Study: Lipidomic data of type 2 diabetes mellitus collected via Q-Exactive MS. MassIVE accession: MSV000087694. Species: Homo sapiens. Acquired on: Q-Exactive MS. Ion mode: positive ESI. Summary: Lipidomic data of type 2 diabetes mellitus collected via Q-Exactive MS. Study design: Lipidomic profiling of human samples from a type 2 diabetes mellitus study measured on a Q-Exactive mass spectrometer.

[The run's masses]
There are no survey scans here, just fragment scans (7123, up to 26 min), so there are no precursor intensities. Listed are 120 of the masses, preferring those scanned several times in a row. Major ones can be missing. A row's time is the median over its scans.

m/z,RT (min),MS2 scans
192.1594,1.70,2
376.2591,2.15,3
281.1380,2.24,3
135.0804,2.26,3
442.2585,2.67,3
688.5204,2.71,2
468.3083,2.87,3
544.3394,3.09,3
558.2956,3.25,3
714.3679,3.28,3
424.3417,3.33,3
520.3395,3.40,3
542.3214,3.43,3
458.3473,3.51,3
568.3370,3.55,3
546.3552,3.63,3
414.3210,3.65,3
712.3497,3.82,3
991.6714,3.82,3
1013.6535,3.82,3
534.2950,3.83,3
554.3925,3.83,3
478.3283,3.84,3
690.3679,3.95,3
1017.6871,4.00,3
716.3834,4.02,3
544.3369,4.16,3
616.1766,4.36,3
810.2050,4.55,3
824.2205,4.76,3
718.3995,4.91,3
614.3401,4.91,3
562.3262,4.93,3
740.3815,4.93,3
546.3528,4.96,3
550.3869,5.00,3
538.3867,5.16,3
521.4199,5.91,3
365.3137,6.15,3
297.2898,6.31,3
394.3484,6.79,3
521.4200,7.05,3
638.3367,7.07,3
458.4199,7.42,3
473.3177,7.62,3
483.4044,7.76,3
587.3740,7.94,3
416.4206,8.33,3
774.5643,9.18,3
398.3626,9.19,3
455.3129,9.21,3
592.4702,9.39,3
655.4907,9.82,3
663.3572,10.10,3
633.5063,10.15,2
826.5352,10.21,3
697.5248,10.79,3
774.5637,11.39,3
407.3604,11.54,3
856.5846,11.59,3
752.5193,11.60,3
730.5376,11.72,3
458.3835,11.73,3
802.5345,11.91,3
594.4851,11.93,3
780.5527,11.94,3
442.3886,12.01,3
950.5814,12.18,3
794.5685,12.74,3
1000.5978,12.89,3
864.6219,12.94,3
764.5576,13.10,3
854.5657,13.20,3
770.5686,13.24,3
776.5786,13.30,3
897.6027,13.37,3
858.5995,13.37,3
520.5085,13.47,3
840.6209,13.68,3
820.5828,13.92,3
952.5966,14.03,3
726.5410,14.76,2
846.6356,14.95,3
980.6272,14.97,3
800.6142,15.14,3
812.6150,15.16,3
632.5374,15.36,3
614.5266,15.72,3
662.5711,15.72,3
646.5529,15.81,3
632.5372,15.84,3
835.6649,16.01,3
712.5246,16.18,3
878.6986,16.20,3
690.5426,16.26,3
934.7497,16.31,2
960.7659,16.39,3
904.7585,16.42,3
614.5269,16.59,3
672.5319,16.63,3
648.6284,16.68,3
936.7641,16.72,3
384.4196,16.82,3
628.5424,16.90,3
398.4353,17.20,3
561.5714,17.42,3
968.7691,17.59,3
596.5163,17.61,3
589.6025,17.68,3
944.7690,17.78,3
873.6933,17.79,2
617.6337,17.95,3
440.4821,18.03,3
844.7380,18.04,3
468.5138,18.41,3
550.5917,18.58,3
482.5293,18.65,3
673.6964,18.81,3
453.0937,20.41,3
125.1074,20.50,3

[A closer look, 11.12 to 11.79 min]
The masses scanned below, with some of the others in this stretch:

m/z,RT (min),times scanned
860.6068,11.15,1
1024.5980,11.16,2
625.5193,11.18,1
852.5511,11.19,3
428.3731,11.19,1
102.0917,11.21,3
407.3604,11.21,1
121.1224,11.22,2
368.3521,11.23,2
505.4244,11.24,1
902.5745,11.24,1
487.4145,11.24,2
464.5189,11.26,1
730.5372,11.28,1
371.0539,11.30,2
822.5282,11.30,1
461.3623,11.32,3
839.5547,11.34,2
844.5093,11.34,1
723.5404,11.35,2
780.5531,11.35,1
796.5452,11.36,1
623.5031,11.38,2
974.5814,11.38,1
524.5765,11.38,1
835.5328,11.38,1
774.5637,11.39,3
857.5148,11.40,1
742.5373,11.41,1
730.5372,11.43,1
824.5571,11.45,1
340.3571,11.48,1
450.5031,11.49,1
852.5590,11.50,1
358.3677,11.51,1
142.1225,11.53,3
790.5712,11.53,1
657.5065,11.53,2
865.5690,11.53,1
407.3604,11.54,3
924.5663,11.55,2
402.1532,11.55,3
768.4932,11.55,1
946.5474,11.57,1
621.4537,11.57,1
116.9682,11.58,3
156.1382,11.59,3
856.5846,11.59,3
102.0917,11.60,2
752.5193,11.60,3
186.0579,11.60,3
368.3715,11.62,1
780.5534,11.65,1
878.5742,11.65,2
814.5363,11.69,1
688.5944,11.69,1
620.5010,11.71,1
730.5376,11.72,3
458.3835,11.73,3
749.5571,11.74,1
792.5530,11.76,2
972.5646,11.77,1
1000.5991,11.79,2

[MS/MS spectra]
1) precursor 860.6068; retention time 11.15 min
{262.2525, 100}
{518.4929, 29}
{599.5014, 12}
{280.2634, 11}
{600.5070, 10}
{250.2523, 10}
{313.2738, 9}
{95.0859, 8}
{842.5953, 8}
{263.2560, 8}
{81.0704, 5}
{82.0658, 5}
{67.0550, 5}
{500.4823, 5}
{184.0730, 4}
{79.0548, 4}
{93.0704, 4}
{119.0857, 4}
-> Ion formula C46H86NO13+; adduct and structure open.

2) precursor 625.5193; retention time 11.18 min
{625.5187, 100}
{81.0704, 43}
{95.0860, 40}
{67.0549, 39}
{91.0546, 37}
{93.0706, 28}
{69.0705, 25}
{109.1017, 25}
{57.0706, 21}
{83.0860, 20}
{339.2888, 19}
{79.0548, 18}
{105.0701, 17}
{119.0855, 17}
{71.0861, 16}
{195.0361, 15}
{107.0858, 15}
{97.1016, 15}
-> C41H69O4+; most likely C41H70O5 as [M+H-H2O]+. No structure assigned. Class: Glycerolipids.
Peak formulas, by exact mass: m/z 625.5187 precursor | m/z 119.0855 C9H11+ | m/z 109.1017 C8H13+ | m/z 107.0858 C8H11+ | m/z 105.0701 C8H9+ | m/z 97.1016 C7H13+ | m/z 95.0860 C7H11+ | m/z 93.0706 C7H9+ | m/z 91.0546 C7H7+ | m/z 83.0860 C6H11+ | m/z 81.0704 C6H9+ | m/z 79.0548 C6H7+ | m/z 71.0861 C5H11+ | m/z 69.0705 C5H9+ | m/z 67.0549 C5H7+ | m/z 57.0706 C4H9+

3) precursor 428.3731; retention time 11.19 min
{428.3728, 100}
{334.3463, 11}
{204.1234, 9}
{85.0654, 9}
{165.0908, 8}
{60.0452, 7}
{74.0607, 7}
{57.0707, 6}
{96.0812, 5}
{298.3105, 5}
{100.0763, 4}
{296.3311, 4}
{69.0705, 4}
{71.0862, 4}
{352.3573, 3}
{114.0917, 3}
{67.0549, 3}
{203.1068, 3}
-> Ion formula C25H50NO4+; adduct and structure open.
Peak formulas, by exact mass: m/z 428.3728 precursor | m/z 352.3573 C23H46NO+ loss of C2H4O3 | m/z 298.3105 C19H40NO+ | m/z 296.3311 C20H42N+ | m/z 204.1234 C9H18NO4+ | m/z 165.0908 C10H13O2+ | m/z 114.0917 C6H12NO+ | m/z 100.0763 C5H10NO+ | m/z 96.0812 C6H10N+ | m/z 85.0654 C5H9O+ | m/z 74.0607 C3H8NO+ | m/z 71.0862 C5H11+ | m/z 69.0705 C5H9+ | m/z 67.0549 C5H7+ | m/z 60.0452 C2H6NO+ | m/z 57.0707 C4H9+

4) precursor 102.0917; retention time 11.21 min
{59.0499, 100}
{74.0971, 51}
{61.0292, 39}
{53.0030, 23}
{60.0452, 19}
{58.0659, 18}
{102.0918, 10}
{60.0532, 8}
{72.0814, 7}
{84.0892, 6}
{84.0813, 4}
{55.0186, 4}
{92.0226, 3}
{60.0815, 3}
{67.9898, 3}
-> Ion formula probably C5H12NO+.
Peak formulas, by exact mass: m/z 102.0918 precursor | m/z 84.0813 C5H10N+ loss of H2O | m/z 74.0971 C4H12N+ loss of CO | m/z 72.0814 C4H10N+ loss of CH2O | m/z 60.0452 C2H6NO+ loss of C3H6 | m/z 59.0499 C3H7O+ loss of C2H5N | m/z 58.0659 C3H8N+ loss of C2H4O

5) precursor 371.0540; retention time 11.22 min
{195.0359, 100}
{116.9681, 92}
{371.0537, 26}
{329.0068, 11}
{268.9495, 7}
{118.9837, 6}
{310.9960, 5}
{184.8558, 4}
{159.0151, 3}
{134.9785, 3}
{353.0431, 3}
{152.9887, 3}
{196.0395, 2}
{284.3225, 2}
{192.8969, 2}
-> Likely metal adduct ion.

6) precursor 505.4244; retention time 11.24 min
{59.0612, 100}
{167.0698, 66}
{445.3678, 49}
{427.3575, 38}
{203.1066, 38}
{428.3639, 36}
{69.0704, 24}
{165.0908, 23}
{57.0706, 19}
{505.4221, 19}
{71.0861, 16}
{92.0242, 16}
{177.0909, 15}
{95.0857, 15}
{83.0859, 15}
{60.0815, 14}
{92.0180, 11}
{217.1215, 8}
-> Ion formula probably C32H57O4+. Another ion of the same compound would help confirm this.
Peak formulas, by exact mass: m/z 505.4221 precursor | m/z 445.3678 C29H49O3+ loss of C3H8O | m/z 427.3575 C29H47O2+ | m/z 203.1066 C13H15O2+ | m/z 177.0909 C11H13O2+ | m/z 167.0698 C9H11O3+ | m/z 165.0908 C10H13O2+ | m/z 95.0857 C7H11+ | m/z 83.0859 C6H11+ | m/z 71.0861 C5H11+ | m/z 69.0704 C5H9+ | m/z 57.0706 C4H9+

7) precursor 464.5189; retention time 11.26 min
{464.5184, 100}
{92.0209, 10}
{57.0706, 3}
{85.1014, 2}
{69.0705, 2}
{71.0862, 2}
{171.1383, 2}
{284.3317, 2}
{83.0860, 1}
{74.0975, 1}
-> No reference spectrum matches. Formula: undetermined. Small ions: 171.1383 C10H19O2+, 85.1014 C6H13+, 83.0860 C6H11+, 71.0862 C5H11+, 69.0705 C5H9+.

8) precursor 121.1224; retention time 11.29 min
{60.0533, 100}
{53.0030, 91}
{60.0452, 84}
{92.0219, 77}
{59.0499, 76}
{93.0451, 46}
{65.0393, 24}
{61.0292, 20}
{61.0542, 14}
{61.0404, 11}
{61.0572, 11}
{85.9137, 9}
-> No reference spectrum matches. Formula: undetermined.

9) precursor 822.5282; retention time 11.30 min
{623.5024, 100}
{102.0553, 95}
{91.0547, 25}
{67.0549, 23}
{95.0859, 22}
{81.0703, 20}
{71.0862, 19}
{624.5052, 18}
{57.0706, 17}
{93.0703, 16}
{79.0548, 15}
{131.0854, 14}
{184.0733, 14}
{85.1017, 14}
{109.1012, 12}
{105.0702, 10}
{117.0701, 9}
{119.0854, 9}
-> C45H77NO10P+; most likely C45H76NO10P as [M+H]+. No structure assigned. Class: Glycerophospholipids.
Structure candidates for C45H76NO10P [M+H]+, most likely first: CCC=CCC=CCC=CCC=CCC=CCC=CCCC(=O)OC(COC(=O)CCCCCCCCCCCCCCC)COP(=O)(O)OCCNCC(=O)O (in silico): 0.15 | CCC=CCC=CCC=CCC=CCC=CCC=CCCC(=O)OC(COC(=O)CCCCCCCCCCCCCCC)COP(=O)(O)OCCN(C)C(=O)O (in silico): 0.03 | none of these: 0.82
Peak formulas, by exact mass: m/z 184.0733 C5H15NO4P+ | m/z 131.0854 C10H11+ | m/z 119.0854 C9H11+ | m/z 117.0701 C9H9+ | m/z 109.1012 C8H13+ | m/z 105.0702 C8H9+ | m/z 102.0553 C4H8NO2+ | m/z 95.0859 C7H11+ | m/z 93.0703 C7H9+ | m/z 91.0547 C7H7+ | m/z 85.1017 C6H13+ | m/z 81.0703 C6H9+ | m/z 79.0548 C6H7+ | m/z 71.0862 C5H11+ | m/z 67.0549 C5H7+ | m/z 57.0706 C4H9+

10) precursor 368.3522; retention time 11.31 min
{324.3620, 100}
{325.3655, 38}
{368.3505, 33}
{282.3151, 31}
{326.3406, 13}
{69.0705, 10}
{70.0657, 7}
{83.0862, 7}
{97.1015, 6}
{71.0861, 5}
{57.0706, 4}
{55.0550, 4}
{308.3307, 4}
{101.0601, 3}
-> Ion formula C23H46NO2+; adduct and structure open.

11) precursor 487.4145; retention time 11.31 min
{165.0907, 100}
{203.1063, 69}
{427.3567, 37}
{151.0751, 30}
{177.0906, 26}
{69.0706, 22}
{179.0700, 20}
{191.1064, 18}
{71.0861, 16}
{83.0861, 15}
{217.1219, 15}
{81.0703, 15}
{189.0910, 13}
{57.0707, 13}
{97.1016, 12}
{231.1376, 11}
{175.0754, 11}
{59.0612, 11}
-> Ion formula probably C32H55O3+.
Structure candidates for C32H54O3 [M+H]+, most likely first: C=CCOCc1c(O)c(C)c(C)c2c1CCC(C)(CCCC(C)CCCC(C)CCCC(C)C)O2: 0.21 | Cc1c(C)c2c(c(C)c1OCC1CO1)CCC(C)(CCCC(C)CCCC(C)CCCC(C)C)O2: 0.19 | Cc1c(C)c2c(c(C)c1O)CC(CC1CO1)C(C)(CCCC(C)CCCC(C)CCCC(C)C)O2: 0.08 | Cc1c(C)c2c(c(C)c1O)CC(OC1CC1)C(C)(CCCC(C)CCCC(C)CCCC(C)C)O2: 0.06 | none of these: 0.46
Peak formulas, by exact mass: m/z 427.3567 C29H47O2+ loss of C3H8O | m/z 231.1376 C15H19O2+ | m/z 217.1219 C14H17O2+ | m/z 203.1063 C13H15O2+ | m/z 191.1064 C12H15O2+ | m/z 189.0910 C12H13O2+ | m/z 179.0700 C10H11O3+ | m/z 177.0906 C11H13O2+ | m/z 175.0754 C11H11O2+ | m/z 165.0907 C10H13O2+ | m/z 151.0751 C9H11O2+ | m/z 97.1016 C7H13+ | m/z 83.0861 C6H11+ | m/z 81.0703 C6H9+ | m/z 71.0861 C5H11+ | m/z 69.0706 C5H9+ | m/z 57.0707 C4H9+

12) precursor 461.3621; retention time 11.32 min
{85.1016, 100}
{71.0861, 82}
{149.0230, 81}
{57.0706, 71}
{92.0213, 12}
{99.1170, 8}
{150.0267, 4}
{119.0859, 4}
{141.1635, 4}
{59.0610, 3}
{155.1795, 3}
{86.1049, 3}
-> [M+H]+ of C29H48O4; a weak lead is CC(C)CCCCCCCCOC(=O)c1ccccc1C(=O)OCCCCCCCC(C)C or something close to it. Class: Benzene and substituted derivatives.
Structure candidates for C29H48O4 [M+H]+, most likely first: CC(C)CCCCCCCCOC(=O)c1ccccc1C(=O)OCCCCCCCC(C)C: 0.16 | 1-O-decyl 2-O-undecyl benzene-1,2-dicarboxylate, CCCCCCCCCCCOC(=O)c1ccccc1C(=O)OCCCCCCCCCC: 0.08 | CC(C)CCCCCCCCCCOC(=O)c1ccccc1C(=O)OCCCCCC(C)C: 0.05 | 1-O-decyl 2-O-(9-methyldecyl) benzene-1,2-dicarboxylate, CCCCCCCCCCOC(=O)c1ccccc1C(=O)OCCCCCCCCC(C)C: 0.04 | 2-O-(8-methylnonyl) 1-O-undecyl benzene-1,2-dicarboxylate, CCCCCCCCCCCOC(=O)c1ccccc1C(=O)OCCCCCCCC(C)C: 0.03 | none of these: 0.64
Peak formulas, by exact mass: m/z 149.0230 C8H5O3+ | m/z 119.0859 C9H11+ | m/z 99.1170 C7H15+ | m/z 85.1016 C6H13+ | m/z 71.0861 C5H11+ | m/z 57.0706 C4H9+

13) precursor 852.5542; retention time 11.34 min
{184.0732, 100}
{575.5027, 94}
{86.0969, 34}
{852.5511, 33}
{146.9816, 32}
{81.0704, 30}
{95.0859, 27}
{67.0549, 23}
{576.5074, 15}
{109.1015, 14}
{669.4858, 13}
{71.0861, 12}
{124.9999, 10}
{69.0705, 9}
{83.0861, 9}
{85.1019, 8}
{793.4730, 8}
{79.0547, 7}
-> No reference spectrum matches. Formula: undetermined. Small ions: 109.1015 C8H13+, 95.0859 C7H11+, 86.0969 C5H12N+, 85.1019 C6H13+, 83.0861 C6H11+, 81.0704 C6H9+, 79.0547 C6H7+, 71.0861 C5H11+, 69.0705 C5H9+, 67.0549 C5H7+.

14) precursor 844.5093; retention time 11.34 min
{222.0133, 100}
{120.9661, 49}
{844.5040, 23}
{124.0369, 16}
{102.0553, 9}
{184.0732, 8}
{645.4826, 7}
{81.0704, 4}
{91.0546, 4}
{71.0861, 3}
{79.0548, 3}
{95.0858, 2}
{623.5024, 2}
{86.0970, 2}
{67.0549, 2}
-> Appears at about the same time as scan 9, and the two masses fit one molecule, C45H76NO10P, as [M+H]+ there and [M+Na]+ here. Tentatively the lipid PS 39:6 (C45H76NO10P, [M+Na]+).
Peak formulas, by exact mass: m/z 844.5040 precursor | m/z 124.0369 C4H7NNaO2+ | m/z 102.0553 C4H8NO2+ | m/z 81.0704 C6H9+

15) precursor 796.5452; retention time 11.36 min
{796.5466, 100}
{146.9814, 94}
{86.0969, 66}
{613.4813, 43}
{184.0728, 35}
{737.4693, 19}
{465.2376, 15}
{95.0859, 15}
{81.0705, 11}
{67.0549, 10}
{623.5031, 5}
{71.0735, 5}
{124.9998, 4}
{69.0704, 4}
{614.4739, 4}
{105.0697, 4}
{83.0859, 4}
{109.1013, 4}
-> Likely the lipid PC 34:2;O (C42H80NO9P, [M+Na]+).
Peak formulas, by exact mass: m/z 796.5466 precursor | m/z 465.2376 C23H39NaO6P+ | m/z 146.9814 C2H5NaO4P+ | m/z 109.1013 C8H13+ | m/z 105.0697 C8H9+ | m/z 95.0859 C7H11+ | m/z 86.0969 C5H12N+ | m/z 83.0859 C6H11+ | m/z 81.0705 C6H9+ | m/z 69.0704 C5H9+ | m/z 67.0549 C5H7+

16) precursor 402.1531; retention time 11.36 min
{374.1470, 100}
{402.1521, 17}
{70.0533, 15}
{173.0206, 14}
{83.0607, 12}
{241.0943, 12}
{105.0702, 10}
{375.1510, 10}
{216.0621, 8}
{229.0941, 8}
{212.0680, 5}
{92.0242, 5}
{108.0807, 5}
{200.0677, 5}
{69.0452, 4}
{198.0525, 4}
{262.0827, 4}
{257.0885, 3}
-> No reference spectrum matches. Formula: undetermined. Small ions: 105.0702 C8H9+, 92.0242 C4H2N3+, 83.0607 C4H7N2+.

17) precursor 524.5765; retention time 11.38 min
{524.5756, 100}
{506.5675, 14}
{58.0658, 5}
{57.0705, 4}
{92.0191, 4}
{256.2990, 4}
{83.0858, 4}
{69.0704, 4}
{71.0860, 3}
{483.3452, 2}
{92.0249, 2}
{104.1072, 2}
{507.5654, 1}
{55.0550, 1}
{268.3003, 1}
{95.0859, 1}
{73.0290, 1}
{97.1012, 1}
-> C35H74NO+; most likely C35H73NO as [M+H]+. No structure assigned.
Structure candidates for C35H73NO [M+H]+, most likely first: 18-(heptadecylamino)octadecan-7-ol, CCCCCCCCCCCCCCCCCNCCCCCCCCCCCC(O)CCCCCC: 0.08 | CCCCCCCCCCCCCCCCCNCC(O)CCCCCCCCCCCCCCCC (in silico): 0.07 | none of these: 0.85
Peak formulas, by exact mass: m/z 524.5756 precursor | m/z 506.5675 C35H72N+ loss of H2O | m/z 268.3003 C18H38N+ | m/z 104.1072 C5H14NO+ | m/z 97.1012 C7H13+ | m/z 95.0859 C7H11+ | m/z 83.0858 C6H11+ | m/z 71.0860 C5H11+ | m/z 69.0704 C5H9+ | m/z 58.0658 C3H8N+ | m/z 57.0705 C4H9+ | m/z 55.0550 C4H7+

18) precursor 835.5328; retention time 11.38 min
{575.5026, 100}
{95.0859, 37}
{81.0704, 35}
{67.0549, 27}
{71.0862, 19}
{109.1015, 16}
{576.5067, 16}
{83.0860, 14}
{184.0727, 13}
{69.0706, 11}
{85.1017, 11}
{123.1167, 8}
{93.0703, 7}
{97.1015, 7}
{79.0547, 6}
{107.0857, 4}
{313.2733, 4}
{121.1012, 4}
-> Ion formula C43H80O13P+; adduct and structure open.
Peak formulas, by exact mass: m/z 123.1167 C9H15+ | m/z 121.1012 C9H13+ | m/z 109.1015 C8H13+ | m/z 107.0857 C8H11+ | m/z 97.1015 C7H13+ | m/z 95.0859 C7H11+ | m/z 93.0703 C7H9+ | m/z 85.1017 C6H13+ | m/z 83.0860 C6H11+ | m/z 81.0704 C6H9+ | m/z 79.0547 C6H7+ | m/z 71.0862 C5H11+ | m/z 69.0706 C5H9+ | m/z 67.0549 C5H7+

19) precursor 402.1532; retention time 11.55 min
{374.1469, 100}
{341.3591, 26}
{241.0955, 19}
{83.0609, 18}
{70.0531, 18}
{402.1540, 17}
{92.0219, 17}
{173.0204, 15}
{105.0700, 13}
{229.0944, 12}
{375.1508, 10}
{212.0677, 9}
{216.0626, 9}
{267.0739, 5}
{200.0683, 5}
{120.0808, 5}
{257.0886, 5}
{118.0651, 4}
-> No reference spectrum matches. Formula candidates: C15H22ClN9NaO+, score 0.35. Small ions: 105.0700 C8H9+, 83.0609 C4H7N2+.

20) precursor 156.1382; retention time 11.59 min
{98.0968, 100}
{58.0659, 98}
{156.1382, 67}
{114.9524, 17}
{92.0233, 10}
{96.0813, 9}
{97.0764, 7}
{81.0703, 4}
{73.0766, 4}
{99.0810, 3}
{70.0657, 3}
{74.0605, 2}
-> [M+H]+ of C9H17NO; best candidate, uncertain: Triacetonamine, CC1(C)CC(=O)CC(C)(C)N1.
Structure candidates for C9H17NO [M+H]+, most likely first: Triacetonamine, CC1(C)CC(=O)CC(C)(C)N1: 0.66 | none of these: 0.34
Peak formulas, by exact mass: m/z 156.1382 precursor | m/z 98.0968 C6H12N+ loss of C3H6O | m/z 96.0813 C6H10N+ loss of C3H8O | m/z 58.0659 C3H8N+ loss of C6H10O

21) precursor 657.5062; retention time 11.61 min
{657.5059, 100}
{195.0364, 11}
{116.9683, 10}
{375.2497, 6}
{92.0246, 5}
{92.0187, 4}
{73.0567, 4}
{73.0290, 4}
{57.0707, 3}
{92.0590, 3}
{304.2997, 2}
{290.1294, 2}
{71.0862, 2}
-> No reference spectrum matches. Formula: undetermined. Small ions: 92.0246 C4H2N3+, 73.0290 C3H5O2+, 71.0862 C5H11+.

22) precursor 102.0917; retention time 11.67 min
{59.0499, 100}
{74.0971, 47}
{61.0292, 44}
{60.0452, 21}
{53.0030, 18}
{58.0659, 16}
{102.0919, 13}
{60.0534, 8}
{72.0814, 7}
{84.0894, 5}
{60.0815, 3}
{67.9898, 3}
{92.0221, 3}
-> Ion formula probably C5H12NO+.
Peak formulas, by exact mass: m/z 102.0919 precursor | m/z 74.0971 C4H12N+ loss of CO | m/z 72.0814 C4H10N+ loss of CH2O | m/z 60.0452 C2H6NO+ loss of C3H6 | m/z 59.0499 C3H7O+ loss of C2H5N | m/z 58.0659 C3H8N+ loss of C2H4O

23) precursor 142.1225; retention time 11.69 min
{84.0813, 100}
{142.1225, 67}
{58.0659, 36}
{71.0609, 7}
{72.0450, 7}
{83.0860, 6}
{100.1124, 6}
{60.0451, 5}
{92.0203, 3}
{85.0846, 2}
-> C8H16NO+; most likely C8H15NO as [M+H]+. No structure assigned.
Peak formulas, by exact mass: m/z 142.1225 precursor | m/z 100.1124 C6H14N+ loss of C2H2O | m/z 84.0813 C5H10N+ loss of C3H6O | m/z 83.0860 C6H11+ loss of C2H5NO | m/z 72.0450 C3H6NO+ loss of C5H10 | m/z 60.0451 C2H6NO+ loss of C6H10 | m/z 58.0659 C3H8N+ loss of C5H8O

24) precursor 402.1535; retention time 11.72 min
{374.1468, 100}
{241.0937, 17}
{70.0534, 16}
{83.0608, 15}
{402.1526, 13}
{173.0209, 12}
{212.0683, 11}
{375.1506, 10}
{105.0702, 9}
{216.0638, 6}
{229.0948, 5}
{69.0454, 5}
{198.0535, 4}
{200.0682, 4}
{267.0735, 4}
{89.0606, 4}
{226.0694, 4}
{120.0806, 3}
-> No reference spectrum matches. Formula: undetermined. Small ions: 105.0702 C8H9+, 83.0608 C4H7N2+.

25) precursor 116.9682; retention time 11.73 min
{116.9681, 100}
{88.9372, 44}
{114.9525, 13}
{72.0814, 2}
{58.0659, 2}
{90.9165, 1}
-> Likely inorganic or metal-containing ion.

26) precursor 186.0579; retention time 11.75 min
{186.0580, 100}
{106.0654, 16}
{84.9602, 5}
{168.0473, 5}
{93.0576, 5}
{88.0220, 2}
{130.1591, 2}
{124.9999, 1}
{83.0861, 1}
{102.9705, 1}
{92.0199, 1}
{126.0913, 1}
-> Ion formula probably C8H12NO2S+.
Peak formulas, by exact mass: m/z 186.0580 precursor | m/z 168.0473 C8H10NOS+ loss of H2O | m/z 106.0654 C7H8N+ loss of CH4O2S | m/z 93.0576 C6H7N+• | m/z 88.0220 C3H6NS+ loss of C5H6O2 | m/z 83.0861 C6H11+

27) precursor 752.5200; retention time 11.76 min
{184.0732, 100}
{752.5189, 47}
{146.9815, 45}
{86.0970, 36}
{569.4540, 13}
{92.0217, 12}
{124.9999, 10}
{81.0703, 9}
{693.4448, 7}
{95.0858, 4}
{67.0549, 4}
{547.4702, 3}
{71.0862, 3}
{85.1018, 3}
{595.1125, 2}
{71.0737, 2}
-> Ion formula probably C40H76NNaO8P+.
Peak formulas, by exact mass: m/z 752.5189 precursor | m/z 146.9815 C2H5NaO4P+ | m/z 95.0858 C7H11+ | m/z 86.0970 C5H12N+ | m/z 81.0703 C6H9+ | m/z 67.0549 C5H7+

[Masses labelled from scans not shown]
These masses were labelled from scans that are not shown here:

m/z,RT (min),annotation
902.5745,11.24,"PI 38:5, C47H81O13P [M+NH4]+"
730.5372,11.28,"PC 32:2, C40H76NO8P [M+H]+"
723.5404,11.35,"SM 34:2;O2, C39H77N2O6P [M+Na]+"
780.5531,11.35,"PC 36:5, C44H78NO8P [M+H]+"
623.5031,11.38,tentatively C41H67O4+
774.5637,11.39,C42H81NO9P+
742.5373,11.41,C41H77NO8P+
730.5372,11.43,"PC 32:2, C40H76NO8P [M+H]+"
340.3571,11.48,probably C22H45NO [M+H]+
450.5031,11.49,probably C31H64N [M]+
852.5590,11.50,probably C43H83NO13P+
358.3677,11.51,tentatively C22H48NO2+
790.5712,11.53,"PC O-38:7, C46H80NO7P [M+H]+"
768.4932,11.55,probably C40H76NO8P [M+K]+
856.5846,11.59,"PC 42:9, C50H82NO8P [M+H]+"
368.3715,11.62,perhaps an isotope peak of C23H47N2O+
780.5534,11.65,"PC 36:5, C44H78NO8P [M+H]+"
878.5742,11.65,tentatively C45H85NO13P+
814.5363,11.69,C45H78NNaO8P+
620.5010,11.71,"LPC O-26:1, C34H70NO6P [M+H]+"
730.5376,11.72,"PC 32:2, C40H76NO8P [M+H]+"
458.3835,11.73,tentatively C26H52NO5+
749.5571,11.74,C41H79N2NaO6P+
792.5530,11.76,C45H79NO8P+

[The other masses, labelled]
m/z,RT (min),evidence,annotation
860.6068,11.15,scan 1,probably C46H86NO13+
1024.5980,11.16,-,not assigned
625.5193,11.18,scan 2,probably C41H70O5 [M+H-H2O]+
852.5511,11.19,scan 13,not assigned
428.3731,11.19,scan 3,C25H50NO4+
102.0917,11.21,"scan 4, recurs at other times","tentatively C5H12NO+ (perhaps background, or a peak's tail)"
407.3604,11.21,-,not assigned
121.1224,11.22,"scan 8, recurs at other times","not assigned (perhaps background, or a peak's tail)"
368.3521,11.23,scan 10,probably C23H46NO2+
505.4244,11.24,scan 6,tentatively C32H57O4+
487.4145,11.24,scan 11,tentatively C32H55O3+
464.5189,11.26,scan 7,not assigned
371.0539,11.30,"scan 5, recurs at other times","probably a metal adduct ion (perhaps background, or a peak's tail)"
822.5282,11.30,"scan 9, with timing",probably [M+H]+ of the molecule that gives 844.5093 (tentatively PS 39:6)
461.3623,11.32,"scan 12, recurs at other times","tentatively CC(C)CCCCCCCCOC(=O)c1ccccc1C(=O)OCCCCCCCC(C)C or an isomer, C29H48O4 [M+H]+, usually a lab contaminant (perhaps background, or a peak's tail)"
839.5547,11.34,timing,probably [M+NH4]+ of the molecule that gives 844.5093 (tentatively PS 39:6)
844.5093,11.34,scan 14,"tentatively PS 39:6, C45H76NO10P [M+Na]+"
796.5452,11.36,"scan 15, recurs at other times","likely PC 34:2;O, C42H80NO9P [M+Na]+ (perhaps background, or a peak's tail)"
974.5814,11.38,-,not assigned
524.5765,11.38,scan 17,probably C35H73NO [M+H]+
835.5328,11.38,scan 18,C43H80O13P+
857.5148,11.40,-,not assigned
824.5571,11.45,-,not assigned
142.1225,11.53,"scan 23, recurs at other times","probably C8H15NO [M+H]+ (perhaps background, or a peak's tail)"
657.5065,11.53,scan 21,not assigned
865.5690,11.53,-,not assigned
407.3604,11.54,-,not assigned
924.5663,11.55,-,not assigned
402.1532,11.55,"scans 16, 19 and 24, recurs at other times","not assigned (perhaps background, or a peak's tail)"
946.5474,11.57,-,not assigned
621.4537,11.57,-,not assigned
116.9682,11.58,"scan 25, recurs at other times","probably an inorganic or metal-containing ion (perhaps background, or a peak's tail)"
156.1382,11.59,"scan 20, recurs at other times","tentatively Triacetonamine, C9H17NO [M+H]+, usually a lab contaminant (perhaps background, or a peak's tail)"
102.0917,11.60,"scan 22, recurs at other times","tentatively C5H12NO+ (perhaps background, or a peak's tail)"
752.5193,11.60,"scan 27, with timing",probably [M+Na]+ of the molecule that gives 768.4932 (C40H76NO8P)
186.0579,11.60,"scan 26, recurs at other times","tentatively C8H12NO2S+ (perhaps background, or a peak's tail)"
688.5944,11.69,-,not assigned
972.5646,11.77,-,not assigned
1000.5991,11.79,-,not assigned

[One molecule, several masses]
- At 11.34 min, 3 masses probably come from one molecule, tentatively PS 39:6 (C45H76NO10P): 844.5093 [M+Na]+, 822.5282 [M+H]+ and 839.5547 [M+NH4]+.
- At 11.55 min, 2 masses probably come from one molecule, C40H76NO8P: 768.4932 [M+K]+ and 752.5193 [M+Na]+.